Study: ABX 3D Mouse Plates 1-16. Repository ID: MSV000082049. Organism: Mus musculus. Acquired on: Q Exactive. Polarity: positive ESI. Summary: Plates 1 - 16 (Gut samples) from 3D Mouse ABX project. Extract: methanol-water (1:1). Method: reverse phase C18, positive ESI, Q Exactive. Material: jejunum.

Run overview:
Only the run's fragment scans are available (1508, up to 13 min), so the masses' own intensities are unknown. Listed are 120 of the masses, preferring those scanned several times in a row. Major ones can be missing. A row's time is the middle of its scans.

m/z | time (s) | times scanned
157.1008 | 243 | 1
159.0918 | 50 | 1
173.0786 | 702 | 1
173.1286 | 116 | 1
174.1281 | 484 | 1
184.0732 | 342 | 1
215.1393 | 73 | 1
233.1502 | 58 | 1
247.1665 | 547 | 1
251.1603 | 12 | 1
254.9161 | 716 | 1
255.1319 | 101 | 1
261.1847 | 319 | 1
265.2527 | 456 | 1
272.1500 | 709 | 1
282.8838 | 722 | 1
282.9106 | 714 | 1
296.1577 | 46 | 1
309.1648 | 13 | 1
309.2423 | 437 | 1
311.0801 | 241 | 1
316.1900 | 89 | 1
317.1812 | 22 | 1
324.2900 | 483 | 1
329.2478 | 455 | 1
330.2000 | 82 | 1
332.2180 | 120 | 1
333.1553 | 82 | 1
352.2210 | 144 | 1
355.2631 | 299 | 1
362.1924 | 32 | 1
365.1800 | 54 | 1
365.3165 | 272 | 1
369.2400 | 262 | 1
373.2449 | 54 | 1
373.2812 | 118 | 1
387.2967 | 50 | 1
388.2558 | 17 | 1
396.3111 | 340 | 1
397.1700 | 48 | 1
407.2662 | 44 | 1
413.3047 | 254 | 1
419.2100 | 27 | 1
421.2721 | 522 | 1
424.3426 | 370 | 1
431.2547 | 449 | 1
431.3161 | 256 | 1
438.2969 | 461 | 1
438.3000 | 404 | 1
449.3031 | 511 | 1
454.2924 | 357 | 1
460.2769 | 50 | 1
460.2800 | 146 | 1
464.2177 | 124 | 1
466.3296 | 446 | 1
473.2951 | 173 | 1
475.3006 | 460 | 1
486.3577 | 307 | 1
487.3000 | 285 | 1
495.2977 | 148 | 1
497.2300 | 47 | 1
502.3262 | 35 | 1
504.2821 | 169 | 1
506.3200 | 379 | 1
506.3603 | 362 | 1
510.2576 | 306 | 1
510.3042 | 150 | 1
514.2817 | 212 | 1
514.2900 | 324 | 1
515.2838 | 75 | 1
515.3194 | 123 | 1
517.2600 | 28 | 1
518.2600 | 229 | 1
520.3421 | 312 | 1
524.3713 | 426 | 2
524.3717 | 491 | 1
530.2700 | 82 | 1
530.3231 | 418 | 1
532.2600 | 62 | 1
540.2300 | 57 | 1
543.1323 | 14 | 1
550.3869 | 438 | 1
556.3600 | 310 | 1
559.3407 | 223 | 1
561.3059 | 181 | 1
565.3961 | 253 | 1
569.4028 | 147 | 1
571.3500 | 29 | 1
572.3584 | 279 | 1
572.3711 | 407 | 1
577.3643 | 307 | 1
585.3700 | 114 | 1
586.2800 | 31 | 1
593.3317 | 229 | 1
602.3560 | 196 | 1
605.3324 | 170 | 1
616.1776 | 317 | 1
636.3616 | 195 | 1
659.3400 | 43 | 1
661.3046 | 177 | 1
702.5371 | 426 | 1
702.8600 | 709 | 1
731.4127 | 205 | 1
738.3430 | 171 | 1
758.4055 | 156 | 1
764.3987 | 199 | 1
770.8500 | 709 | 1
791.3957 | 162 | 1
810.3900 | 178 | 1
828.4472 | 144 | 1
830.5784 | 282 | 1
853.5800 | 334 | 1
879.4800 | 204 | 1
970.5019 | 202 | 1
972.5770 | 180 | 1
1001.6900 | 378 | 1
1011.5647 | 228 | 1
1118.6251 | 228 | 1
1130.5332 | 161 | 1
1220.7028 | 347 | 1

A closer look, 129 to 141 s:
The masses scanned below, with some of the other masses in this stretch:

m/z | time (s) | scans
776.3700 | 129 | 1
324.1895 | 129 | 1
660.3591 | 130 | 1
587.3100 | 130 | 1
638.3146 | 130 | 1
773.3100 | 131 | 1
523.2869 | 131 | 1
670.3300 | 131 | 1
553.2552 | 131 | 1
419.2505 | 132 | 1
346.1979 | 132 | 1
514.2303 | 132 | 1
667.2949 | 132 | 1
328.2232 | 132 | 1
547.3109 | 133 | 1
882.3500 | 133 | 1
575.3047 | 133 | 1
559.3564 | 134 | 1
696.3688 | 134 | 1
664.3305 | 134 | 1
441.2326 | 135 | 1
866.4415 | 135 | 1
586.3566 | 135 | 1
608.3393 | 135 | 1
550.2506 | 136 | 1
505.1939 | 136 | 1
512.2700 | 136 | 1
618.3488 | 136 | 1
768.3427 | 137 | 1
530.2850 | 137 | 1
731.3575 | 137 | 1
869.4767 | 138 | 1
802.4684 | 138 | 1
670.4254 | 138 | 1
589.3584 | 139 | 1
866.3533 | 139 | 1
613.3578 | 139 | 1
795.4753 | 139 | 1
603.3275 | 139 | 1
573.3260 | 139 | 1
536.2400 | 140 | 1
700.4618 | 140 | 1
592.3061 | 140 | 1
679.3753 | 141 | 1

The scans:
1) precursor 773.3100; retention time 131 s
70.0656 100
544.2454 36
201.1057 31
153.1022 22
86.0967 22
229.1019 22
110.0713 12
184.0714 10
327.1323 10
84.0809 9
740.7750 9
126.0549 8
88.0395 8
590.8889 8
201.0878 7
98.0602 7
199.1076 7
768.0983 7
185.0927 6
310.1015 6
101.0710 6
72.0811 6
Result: By mass alone: 153.1022 C8H13N2O+, 126.0549 C6H8NO2+, 110.0713 C5H8N3+, 101.0710 C4H9N2O+, 98.0602 C5H8NO+, 88.0395 C3H6NO2+, 86.0967 C5H12N+, 84.0809 C5H10N+, 72.0811 C4H10N+, 70.0656 C4H8N+. Often a marker: 70.0656 (proline immonium); isomers are possible. No formula scored well. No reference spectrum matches.

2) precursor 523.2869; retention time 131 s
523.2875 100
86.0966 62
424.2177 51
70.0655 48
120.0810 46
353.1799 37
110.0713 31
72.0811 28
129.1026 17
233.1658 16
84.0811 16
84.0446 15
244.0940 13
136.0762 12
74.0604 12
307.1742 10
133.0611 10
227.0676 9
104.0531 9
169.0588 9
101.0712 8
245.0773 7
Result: By mass alone: 136.0762 C8H10NO+, 120.0810 C8H10N+, 110.0713 C5H8N3+, 101.0712 C4H9N2O+, 86.0966 C5H12N+, 84.0811 C5H10N+, 84.0446 C4H6NO+, 74.0604 C3H8NO+, 72.0811 C4H10N+, 70.0655 C4H8N+. Often a marker: 136.0762 (tyrosine immonium), 120.0810 (phenylalanine immonium), 110.0713 (histidine immonium); isomers are possible. Candidate ion formulas, none certain: C23H43N2O11+ 0.33. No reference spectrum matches.

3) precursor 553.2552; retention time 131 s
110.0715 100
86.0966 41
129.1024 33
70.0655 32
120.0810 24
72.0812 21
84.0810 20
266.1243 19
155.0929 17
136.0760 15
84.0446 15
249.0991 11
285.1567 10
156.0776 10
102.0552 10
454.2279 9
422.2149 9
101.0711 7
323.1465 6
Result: C23H37N8O6S+; most likely C23H38N8O7S as [M+H-H2O]+. No structure assigned. A better scan would help confirm this. (p = 0.77).
Peaks:
70.0655 C4H8N+
72.0812 C4H10N+
84.0446 C4H6NO+
84.0810 C5H10N+
86.0966 C5H12N+
101.0711 C4H9N2O+
102.0552 C4H8NO2+
110.0715 C5H8N3+
120.0810 C8H10N+
136.0760 C8H10NO+
155.0929 C6H11N4O+
156.0776 C6H10N3O2+
249.0991 C11H13N4O3+
266.1243 C11H16N5O3+
422.2149 C18H28N7O5+ loss of C5H9NOS
Candidates for C23H38N8O7S [M+H-H2O]+, with the chance of each:
6% CSCCC(NC(=O)C(Cc1cnc[nH]1)NC(=O)C(CCC(N)=O)NC(=O)CNC(=O)C(N)C(C)C)C(=O)O (in silico)
5% CSCCC(NC(=O)C(NC(=O)CNC(=O)C(CCC(N)=O)NC(=O)C(N)Cc1cnc[nH]1)C(C)C)C(=O)O
89% not listed

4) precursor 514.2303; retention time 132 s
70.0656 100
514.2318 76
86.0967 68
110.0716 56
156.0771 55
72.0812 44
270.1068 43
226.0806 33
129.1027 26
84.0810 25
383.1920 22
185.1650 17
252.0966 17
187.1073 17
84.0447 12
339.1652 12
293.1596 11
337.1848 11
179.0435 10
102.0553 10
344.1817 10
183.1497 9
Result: C20H37N5NaO7S+; most likely C20H37N5O7S as [M+Na]+. No structure assigned. This ion alone may not settle the call. (p = 0.84).
Peaks:
70.0656 C4H8N+
72.0812 C4H10N+
84.0447 C4H6NO+
84.0810 C5H10N+
86.0967 C5H12N+
102.0553 C4H8NO2+
110.0716 C5H8N3+
156.0771 C6H10N3O2+
179.0435 C6H8N2NaO3+
183.1497 C10H19N2O+
185.1650 C10H21N2O+
187.1073 C8H15N2O3+
226.0806 C7H13N3NaO4+
252.0966 C9H15N3NaO4+
344.1817 C15H26N3O6+ loss of C5H11N2NaOS
514.2318 C20H37N5NaO7S+ (precursor)

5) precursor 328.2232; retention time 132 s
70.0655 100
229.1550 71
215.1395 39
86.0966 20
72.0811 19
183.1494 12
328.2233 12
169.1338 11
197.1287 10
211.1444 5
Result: [M+H]+ of C16H29N3O4; a weak lead is Diprotin B, CC(C)CC(NC(=O)C1CCCN1C(=O)C(N)C(C)C)C(=O)O or something close to it. (p = 0.52). Class: Carboxylic acids and derivatives.
Peaks:
70.0655 C4H8N+
72.0811 C4H10N+
86.0966 C5H12N+
169.1338 C9H17N2O+ loss of C7H13NO3
183.1494 C10H19N2O+ loss of C6H11NO3
197.1287 C10H17N2O2+ loss of C6H13NO2
211.1444 C11H19N2O2+ loss of C5H11NO2
215.1395 C10H19N2O3+ loss of C6H11NO
229.1550 C11H21N2O3+ loss of C5H9NO
328.2233 C16H30N3O4+ (precursor)
Candidates for C16H29N3O4 [M+H]+, with the chance of each:
30% Diprotin B, CC(C)CC(NC(=O)C1CCCN1C(=O)C(N)C(C)C)C(=O)O
11% CCC(C)C(NC(=O)C1CCCN1C(=O)C(N)C(C)C)C(=O)O
59% not listed

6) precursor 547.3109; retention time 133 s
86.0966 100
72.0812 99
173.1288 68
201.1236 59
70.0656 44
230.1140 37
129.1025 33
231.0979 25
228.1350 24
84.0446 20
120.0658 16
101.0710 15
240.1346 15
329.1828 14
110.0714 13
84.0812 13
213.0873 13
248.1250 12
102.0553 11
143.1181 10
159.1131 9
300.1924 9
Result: Best ion formula, uncertain: C23H43N6O9+. (p = 0.69). Class: Carboxylic acids and derivatives.
Peaks:
70.0656 C4H8N+
72.0812 C4H10N+
84.0446 C4H6NO+
84.0812 C5H10N+
86.0966 C5H12N+
101.0710 C4H9N2O+
102.0553 C4H8NO2+
110.0714 C5H8N3+
120.0658 C4H10NO3+
143.1181 C7H15N2O+
159.1131 C7H15N2O2+
173.1288 C8H17N2O2+
201.1236 C9H17N2O3+
213.0873 C9H13N2O4+
228.1350 C10H18N3O3+
230.1140 C9H16N3O4+
231.0979 C9H15N2O5+
240.1346 C11H18N3O3+
248.1250 C9H18N3O5+
300.1924 C14H26N3O4+
329.1828 C14H25N4O5+

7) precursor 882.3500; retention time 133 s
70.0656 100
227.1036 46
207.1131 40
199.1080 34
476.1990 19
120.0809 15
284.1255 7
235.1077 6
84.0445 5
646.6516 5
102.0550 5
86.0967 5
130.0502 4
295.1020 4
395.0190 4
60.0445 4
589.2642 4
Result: By mass alone: 120.0809 C8H10N+, 84.0445 C4H6NO+, 70.0656 C4H8N+. Often a marker: 70.0656 (proline immonium); isomers are possible. No formula scored well. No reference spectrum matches.

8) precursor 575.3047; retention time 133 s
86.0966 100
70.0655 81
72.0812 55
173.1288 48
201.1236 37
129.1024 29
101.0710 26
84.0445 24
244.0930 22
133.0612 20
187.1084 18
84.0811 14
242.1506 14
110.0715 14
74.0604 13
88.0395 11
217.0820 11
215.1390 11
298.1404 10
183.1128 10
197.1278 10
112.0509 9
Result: Best ion formula, uncertain: C24H43N6O10+. The call may need more than this one scan. (p = 0.57).
Peaks:
70.0655 C4H8N+
72.0812 C4H10N+
74.0604 C3H8NO+
84.0445 C4H6NO+
84.0811 C5H10N+
86.0966 C5H12N+
88.0395 C3H6NO2+
101.0710 C4H9N2O+
110.0715 C5H8N3+
112.0509 C4H6N3O+
133.0612 C4H9N2O3+
173.1288 C8H17N2O2+
183.1128 C9H15N2O2+
187.1084 C8H15N2O3+
197.1278 C10H17N2O2+
201.1236 C9H17N2O3+
215.1390 C10H19N2O3+
217.0820 C8H13N2O5+
242.1506 C11H20N3O3+
244.0930 C9H14N3O5+
298.1404 C13H20N3O5+

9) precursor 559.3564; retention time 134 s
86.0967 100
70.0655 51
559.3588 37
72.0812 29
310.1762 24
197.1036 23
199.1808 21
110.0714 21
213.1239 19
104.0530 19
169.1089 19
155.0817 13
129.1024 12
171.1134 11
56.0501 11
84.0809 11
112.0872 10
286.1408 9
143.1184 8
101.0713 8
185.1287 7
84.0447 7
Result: By mass alone: 171.1134 C8H15N2O2+, 155.0817 C7H11N2O2+, 143.1184 C7H15N2O+, 112.0872 C5H10N3+, 110.0714 C5H8N3+, 101.0713 C4H9N2O+, 86.0967 C5H12N+, 84.0809 C5H10N+, 84.0447 C4H6NO+, 72.0812 C4H10N+, 70.0655 C4H8N+, 56.0501 C3H6N+. Often a marker: 110.0714 (histidine immonium), 86.0967 (leucine or isoleucine immonium), 70.0655 (proline immonium); isomers are possible. No formula scored well. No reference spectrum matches.

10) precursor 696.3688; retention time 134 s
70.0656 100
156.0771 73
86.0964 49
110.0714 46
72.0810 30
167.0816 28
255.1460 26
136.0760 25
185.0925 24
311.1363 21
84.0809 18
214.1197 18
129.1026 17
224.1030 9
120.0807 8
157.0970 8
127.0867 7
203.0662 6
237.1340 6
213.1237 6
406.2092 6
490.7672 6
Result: Best ion formula, uncertain: C30H50N9O10+. (p = 0.67).
Peaks:
70.0656 C4H8N+
72.0810 C4H10N+
84.0809 C5H10N+
86.0964 C5H12N+
110.0714 C5H8N3+
120.0807 C8H10N+
127.0867 C6H11N2O+
136.0760 C8H10NO+
156.0771 C6H10N3O2+
157.0970 C7H13N2O2+
167.0816 C8H11N2O2+
185.0925 C8H13N2O3+
203.0662 C7H11N2O5+
213.1237 C10H17N2O3+
214.1197 C9H16N3O3+
224.1030 C10H14N3O3+
255.1460 C11H19N4O3+

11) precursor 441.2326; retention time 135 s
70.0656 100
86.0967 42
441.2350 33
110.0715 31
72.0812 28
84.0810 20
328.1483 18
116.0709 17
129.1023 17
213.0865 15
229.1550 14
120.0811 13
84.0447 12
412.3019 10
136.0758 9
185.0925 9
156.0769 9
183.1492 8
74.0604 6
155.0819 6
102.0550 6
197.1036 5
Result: Best ion formula, uncertain: C18H34N4NaO7+. (p = 0.51).
Peaks:
70.0656 C4H8N+
72.0812 C4H10N+
74.0604 C3H8NO+
84.0447 C4H6NO+
84.0810 C5H10N+
86.0967 C5H12N+
102.0550 C4H8NO2+
110.0715 C5H8N3+
116.0709 C5H10NO2+
120.0811 C8H10N+
136.0758 C8H10NO+
155.0819 C7H11N2O2+
156.0769 C6H10N3O2+
183.1492 C10H19N2O+
185.0925 C8H13N2O3+
197.1036 C8H13N4O2+
213.0865 C9H13N2O4+
229.1550 C11H21N2O3+
328.1483 C12H23N3NaO6+ loss of C6H11NO
441.2350 C18H34N4NaO7+ (precursor)

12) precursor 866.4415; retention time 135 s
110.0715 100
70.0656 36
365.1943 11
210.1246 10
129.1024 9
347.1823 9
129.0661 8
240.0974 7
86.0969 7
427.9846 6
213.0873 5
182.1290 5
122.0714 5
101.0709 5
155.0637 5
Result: By mass alone: 129.0661 C5H9N2O2+, 122.0714 C6H8N3+, 110.0715 C5H8N3+, 101.0709 C4H9N2O+, 86.0969 C5H12N+, 70.0656 C4H8N+. Often a marker: 110.0715 (histidine immonium), 70.0656 (proline immonium); isomers are possible. No formula scored well. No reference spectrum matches.

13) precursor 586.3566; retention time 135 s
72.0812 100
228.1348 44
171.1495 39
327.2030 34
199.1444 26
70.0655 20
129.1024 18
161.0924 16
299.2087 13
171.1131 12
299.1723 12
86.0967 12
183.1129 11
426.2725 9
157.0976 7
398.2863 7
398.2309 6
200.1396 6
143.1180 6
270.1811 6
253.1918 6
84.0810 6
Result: C26H48N7O8+; most likely C26H47N7O8 as [M+H]+. No structure assigned. (p = 0.71).
Peaks:
70.0655 C4H8N+
72.0812 C4H10N+
84.0810 C5H10N+
86.0967 C5H12N+
143.1180 C7H15N2O+
157.0976 C7H13N2O2+
161.0924 C6H13N2O3+
171.1131 C8H15N2O2+
171.1495 C9H19N2O+
183.1129 C9H15N2O2+
199.1444 C10H19N2O2+
200.1396 C9H18N3O2+
228.1348 C10H18N3O3+
253.1918 C14H25N2O2+
270.1811 C13H24N3O3+
299.1723 C13H23N4O4+
299.2087 C14H27N4O3+
426.2725 C20H36N5O5+ loss of C6H12N2O3

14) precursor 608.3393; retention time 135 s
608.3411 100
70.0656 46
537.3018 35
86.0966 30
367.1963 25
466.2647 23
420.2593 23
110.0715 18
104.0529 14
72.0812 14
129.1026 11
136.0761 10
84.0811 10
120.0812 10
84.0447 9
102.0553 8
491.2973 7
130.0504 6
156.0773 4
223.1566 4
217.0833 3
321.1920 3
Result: Appears at about the same time as scan 13, and together they fit one molecule, C26H47N7O8, as [M+H]+ there and [M+Na]+ here. The ion is then C26H47N7NaO8+.
Peaks:
70.0656 C4H8N+
72.0812 C4H10N+
84.0447 C4H6NO+
84.0811 C5H10N+
86.0966 C5H12N+
102.0553 C4H8NO2+
110.0715 C5H8N3+
120.0812 C8H10N+
130.0504 C5H8NO3+
136.0761 C8H10NO+
156.0773 C6H10N3O2+
367.1963 C15H28N4NaO5+
608.3411 C26H47N7NaO8+ (precursor)

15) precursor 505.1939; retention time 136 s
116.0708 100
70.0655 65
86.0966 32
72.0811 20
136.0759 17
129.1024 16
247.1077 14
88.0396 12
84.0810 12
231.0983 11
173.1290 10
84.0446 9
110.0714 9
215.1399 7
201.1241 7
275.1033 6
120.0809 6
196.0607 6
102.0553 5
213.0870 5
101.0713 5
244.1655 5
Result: C23H29N4O9+; most likely C23H28N4O9 as [M+H]+. No structure assigned. (p = 0.97). Class: Polypeptides.
Peaks:
70.0655 C4H8N+
72.0811 C4H10N+
84.0446 C4H6NO+
84.0810 C5H10N+
86.0966 C5H12N+
88.0396 C3H6NO2+
101.0713 C4H9N2O+
102.0553 C4H8NO2+
110.0714 C5H8N3+
116.0708 C5H10NO2+
120.0809 C8H10N+
136.0759 C8H10NO+
173.1290 C8H17N2O2+
196.0607 C9H10NO4+
201.1241 C9H17N2O3+
213.0870 C9H13N2O4+
215.1399 C10H19N2O3+
231.0983 C9H15N2O5+
244.1655 C11H22N3O3+
247.1077 C13H15N2O3+
275.1033 C14H15N2O4+
Candidates for C23H28N4O9 [M+H]+, with the chance of each:
20% O=C(O)CC(NC(=O)C(Cc1ccc(O)cc1)NC(=O)C1CCC(=O)N1)C(=O)N1CCCC1C(=O)O (in silico)
80% not listed

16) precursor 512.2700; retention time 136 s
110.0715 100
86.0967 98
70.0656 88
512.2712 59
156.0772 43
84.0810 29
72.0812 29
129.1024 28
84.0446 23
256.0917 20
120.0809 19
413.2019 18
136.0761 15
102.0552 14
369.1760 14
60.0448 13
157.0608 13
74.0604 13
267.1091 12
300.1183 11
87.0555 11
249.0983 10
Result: Best ion formula, uncertain: C21H39N5NaO8+. (p = 0.69).
Peaks:
60.0448 C2H6NO+
70.0656 C4H8N+
72.0812 C4H10N+
74.0604 C3H8NO+
84.0446 C4H6NO+
84.0810 C5H10N+
86.0967 C5H12N+
87.0555 C3H7N2O+
102.0552 C4H8NO2+
110.0715 C5H8N3+
120.0809 C8H10N+
136.0761 C8H10NO+
156.0772 C6H10N3O2+
157.0608 C6H9N2O3+
249.0983 C11H13N4O3+
256.0917 C8H15N3NaO5+
267.1091 C11H15N4O4+
512.2712 C21H39N5NaO8+ (precursor)

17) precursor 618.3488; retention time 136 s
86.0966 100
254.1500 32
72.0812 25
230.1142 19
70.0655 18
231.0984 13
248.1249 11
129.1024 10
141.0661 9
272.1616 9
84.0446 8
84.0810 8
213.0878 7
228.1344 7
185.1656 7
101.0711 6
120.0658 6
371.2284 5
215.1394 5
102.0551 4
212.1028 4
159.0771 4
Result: Best ion formula, uncertain: C26H48N7O10+. (p = 0.75).
Peaks:
70.0655 C4H8N+
72.0812 C4H10N+
84.0446 C4H6NO+
84.0810 C5H10N+
86.0966 C5H12N+
101.0711 C4H9N2O+
102.0551 C4H8NO2+
120.0658 C4H10NO3+
141.0661 C6H9N2O2+
159.0771 C6H11N2O3+
185.1656 C10H21N2O+
212.1028 C9H14N3O3+
215.1394 C10H19N2O3+
228.1344 C10H18N3O3+
254.1500 C12H20N3O3+
Candidates for C26H47N7O10 [M+H]+, with the chance of each:
12% CC(C)CC(NC(=O)C(NC(=O)CN)C(C)O)C(=O)NC(C(=O)NC(CCC(N)=O)C(=O)NC(C(=O)O)C(C)O)C(C)C (in silico)
88% not listed

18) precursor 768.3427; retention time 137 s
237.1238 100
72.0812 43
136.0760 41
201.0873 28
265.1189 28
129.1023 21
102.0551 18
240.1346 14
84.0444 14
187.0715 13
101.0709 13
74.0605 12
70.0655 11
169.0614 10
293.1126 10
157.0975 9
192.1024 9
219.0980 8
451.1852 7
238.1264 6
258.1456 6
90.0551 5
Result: C33H50N7O14+; most likely C33H49N7O14 as [M+H]+. No structure assigned. (p = 0.89). Class: Polypeptides.
Peaks:
70.0655 C4H8N+
72.0812 C4H10N+
74.0605 C3H8NO+
84.0444 C4H6NO+
90.0551 C3H8NO2+
101.0709 C4H9N2O+
102.0551 C4H8NO2+
136.0760 C8H10NO+
157.0975 C7H13N2O2+
169.0614 C7H9N2O3+
187.0715 C7H11N2O4+
192.1024 C11H14NO2+
201.0873 C8H13N2O4+
219.0980 C8H15N2O5+
237.1238 C12H17N2O3+
240.1346 C11H18N3O3+
293.1126 C14H17N2O5+
Candidates for C33H49N7O14 [M+H]+, with the chance of each:
17% CC(NC(=O)C(CCC(=O)O)NC(=O)C(NC(=O)CNC(=O)C(CCC(=O)O)NC(=O)C(Cc1ccc(O)cc1)NC(=O)C(N)C(C)O)C(C)C)C(=O)O (in silico)
83% not listed

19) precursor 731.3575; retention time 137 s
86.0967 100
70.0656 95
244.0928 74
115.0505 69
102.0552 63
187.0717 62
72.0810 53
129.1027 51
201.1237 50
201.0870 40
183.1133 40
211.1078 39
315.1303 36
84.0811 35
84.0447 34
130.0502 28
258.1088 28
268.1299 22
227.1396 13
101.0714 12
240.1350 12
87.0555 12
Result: C30H51N8O13+; most likely C30H50N8O13 as [M+H]+. No structure assigned. (p = 0.83). Class: Polypeptides.
Peaks:
70.0656 C4H8N+
72.0810 C4H10N+
84.0447 C4H6NO+
84.0811 C5H10N+
86.0967 C5H12N+
87.0555 C3H7N2O+
101.0714 C4H9N2O+
102.0552 C4H8NO2+
115.0505 C4H7N2O2+
130.0502 C5H8NO3+
183.1133 C9H15N2O2+
187.0717 C7H11N2O4+
201.0870 C8H13N2O4+
201.1237 C9H17N2O3+
211.1078 C10H15N2O3+
227.1396 C11H19N2O3+
240.1350 C11H18N3O3+
244.0928 C9H14N3O5+
258.1088 C10H16N3O5+

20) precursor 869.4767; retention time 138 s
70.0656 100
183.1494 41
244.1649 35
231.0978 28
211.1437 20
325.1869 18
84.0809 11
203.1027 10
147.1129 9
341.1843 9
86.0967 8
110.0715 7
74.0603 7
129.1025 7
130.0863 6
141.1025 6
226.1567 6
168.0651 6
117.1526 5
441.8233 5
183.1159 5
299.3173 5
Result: The ion is C38H65N10O13+. (p = 0.94). Class: Polypeptides.
Peaks:
70.0656 C4H8N+
74.0603 C3H8NO+
84.0809 C5H10N+
86.0967 C5H12N+
110.0715 C5H8N3+
130.0863 C6H12NO2+
141.1025 C7H13N2O+
147.1129 C6H15N2O2+
168.0651 C8H10NO3+
183.1494 C10H19N2O+
203.1027 C8H15N2O4+
211.1437 C11H19N2O2+
231.0978 C9H15N2O5+
299.3173 C17H39N4+
341.1843 C16H21N8O+

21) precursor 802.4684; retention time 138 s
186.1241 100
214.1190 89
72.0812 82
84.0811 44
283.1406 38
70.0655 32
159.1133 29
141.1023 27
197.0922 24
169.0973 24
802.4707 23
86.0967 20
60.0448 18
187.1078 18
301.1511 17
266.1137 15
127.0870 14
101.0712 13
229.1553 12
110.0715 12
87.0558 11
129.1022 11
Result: By mass alone: 169.0973 C8H13N2O2+, 159.1133 C7H15N2O2+, 141.1023 C7H13N2O+, 127.0870 C6H11N2O+, 110.0715 C5H8N3+, 101.0712 C4H9N2O+, 87.0558 C3H7N2O+, 86.0967 C5H12N+, 84.0811 C5H10N+, 72.0812 C4H10N+, 70.0655 C4H8N+, 60.0448 C2H6NO+. Often a marker: 86.0967 (leucine or isoleucine immonium), 84.0811 (lysine or pipecolate immonium), 70.0655 (proline immonium); isomers are possible. No formula scored well. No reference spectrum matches.

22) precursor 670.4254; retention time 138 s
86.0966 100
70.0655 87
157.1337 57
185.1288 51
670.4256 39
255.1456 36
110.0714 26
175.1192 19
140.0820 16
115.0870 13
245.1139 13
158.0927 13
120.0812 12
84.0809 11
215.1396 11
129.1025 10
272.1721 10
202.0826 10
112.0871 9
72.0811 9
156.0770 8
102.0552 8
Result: Best ion formula, uncertain: C30H56N9O8+. (p = 0.75).
Peaks:
70.0655 C4H8N+
72.0811 C4H10N+
84.0809 C5H10N+
86.0966 C5H12N+
102.0552 C4H8NO2+
110.0714 C5H8N3+
112.0871 C5H10N3+
115.0870 C5H11N2O+
120.0812 C8H10N+
140.0820 C6H10N3O+
156.0770 C6H10N3O2+
157.1337 C8H17N2O+
158.0927 C6H12N3O2+
175.1192 C6H15N4O2+
185.1288 C9H17N2O2+
202.0826 C7H12N3O4+
215.1396 C10H19N2O3+
255.1456 C11H19N4O3+
272.1721 C11H22N5O3+
670.4256 C30H56N9O8+ (precursor)

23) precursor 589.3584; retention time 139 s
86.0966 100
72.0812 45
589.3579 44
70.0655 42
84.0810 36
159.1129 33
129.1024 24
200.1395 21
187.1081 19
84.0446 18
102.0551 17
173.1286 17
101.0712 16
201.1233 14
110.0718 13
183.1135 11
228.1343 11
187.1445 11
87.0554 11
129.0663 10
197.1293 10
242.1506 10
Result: By mass alone: 173.1286 C8H17N2O2+, 159.1129 C7H15N2O2+, 129.0663 C5H9N2O2+, 102.0551 C4H8NO2+, 101.0712 C4H9N2O+, 87.0554 C3H7N2O+, 86.0966 C5H12N+, 84.0810 C5H10N+, 84.0446 C4H6NO+, 72.0812 C4H10N+, 70.0655 C4H8N+. Often a marker: 86.0966 (leucine or isoleucine immonium), 84.0810 (lysine or pipecolate immonium), 84.0446 (glutamate or glutamine fragment); isomers are possible. No formula scored well. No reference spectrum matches.

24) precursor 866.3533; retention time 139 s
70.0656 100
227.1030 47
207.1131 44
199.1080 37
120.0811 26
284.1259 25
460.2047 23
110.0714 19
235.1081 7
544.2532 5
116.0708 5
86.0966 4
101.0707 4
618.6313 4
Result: Best ion formula, uncertain: C36H52N9O16+. (p = 0.89). Class: Polypeptides.
Peaks:
70.0656 C4H8N+
86.0966 C5H12N+
101.0707 C4H9N2O+
110.0714 C5H8N3+
116.0708 C5H10NO2+
120.0811 C8H10N+
199.1080 C9H15N2O3+
207.1131 C11H15N2O2+
227.1030 C10H15N2O4+
235.1081 C12H15N2O3+
284.1259 C13H14N7O+
Candidates for C36H51N9O16 [M+H]+, with the chance of each:
16% CC(NC(=O)C(CO)NC(=O)CNC(=O)C(CCC(=O)O)NC(=O)C1CCCN1C(=O)C(CC(=O)O)NC(=O)CNC(=O)C(Cc1ccccc1)NC(=O)C(N)CO)C(=O)O (in silico)
84% not listed

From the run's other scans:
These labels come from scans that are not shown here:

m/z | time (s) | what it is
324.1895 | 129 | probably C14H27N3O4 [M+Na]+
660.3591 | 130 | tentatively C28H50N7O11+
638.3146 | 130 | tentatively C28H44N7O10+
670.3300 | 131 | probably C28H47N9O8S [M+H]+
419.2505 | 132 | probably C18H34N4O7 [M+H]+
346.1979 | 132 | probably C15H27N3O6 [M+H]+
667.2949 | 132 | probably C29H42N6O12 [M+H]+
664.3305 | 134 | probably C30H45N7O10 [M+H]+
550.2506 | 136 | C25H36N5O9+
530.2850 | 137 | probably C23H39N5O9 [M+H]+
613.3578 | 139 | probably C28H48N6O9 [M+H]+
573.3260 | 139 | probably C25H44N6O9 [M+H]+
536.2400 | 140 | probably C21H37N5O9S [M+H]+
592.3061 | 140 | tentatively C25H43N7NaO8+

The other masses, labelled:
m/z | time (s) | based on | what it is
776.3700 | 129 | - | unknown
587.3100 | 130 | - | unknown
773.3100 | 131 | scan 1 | unknown
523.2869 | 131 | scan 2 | unknown
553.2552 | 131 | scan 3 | probably C23H38N8O7S [M+H-H2O]+
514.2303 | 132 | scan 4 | probably C20H37N5O7S [M+Na]+
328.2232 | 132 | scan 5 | tentatively Diprotin B or an isomer, C16H29N3O4 [M+H]+
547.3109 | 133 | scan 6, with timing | probably [M+NH4]+ of the molecule that gives 530.2850 (C23H39N5O9)
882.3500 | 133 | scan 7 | unknown
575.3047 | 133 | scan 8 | tentatively C24H43N6O10+
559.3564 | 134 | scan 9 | unknown
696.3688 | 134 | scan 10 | tentatively C30H50N9O10+
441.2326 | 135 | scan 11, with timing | probably [M+Na]+ of the molecule that gives 419.2505 (C18H34N4O7)
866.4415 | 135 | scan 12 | unknown
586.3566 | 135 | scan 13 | probably C26H47N7O8 [M+H]+
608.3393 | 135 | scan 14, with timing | probably [M+Na]+ of the molecule that gives 586.3566 (C26H47N7O8)
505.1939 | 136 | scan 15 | probably C23H28N4O9 [M+H]+
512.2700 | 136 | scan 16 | tentatively C21H39N5NaO8+
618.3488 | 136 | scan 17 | tentatively C26H48N7O10+
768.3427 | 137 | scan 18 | probably C33H49N7O14 [M+H]+
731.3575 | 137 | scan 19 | probably C30H50N8O13 [M+H]+
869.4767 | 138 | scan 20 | C38H65N10O13+
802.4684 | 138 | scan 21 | unknown
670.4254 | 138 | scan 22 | tentatively C30H56N9O8+
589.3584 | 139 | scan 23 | unknown
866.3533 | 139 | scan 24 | tentatively C36H52N9O16+
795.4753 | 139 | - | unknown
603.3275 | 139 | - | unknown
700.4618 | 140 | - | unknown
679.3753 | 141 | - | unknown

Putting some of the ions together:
- At 132 s, 2 masses probably come from one molecule, C18H34N4O7: 419.2505 [M+H]+ and 441.2326 [M+Na]+.
- At 135 s, 2 masses probably come from one molecule, C26H47N7O8: 586.3566 [M+H]+ and 608.3393 [M+Na]+.
- At 137 s, 2 masses probably come from one molecule, C23H39N5O9: 530.2850 [M+H]+ and 547.3109 [M+NH4]+.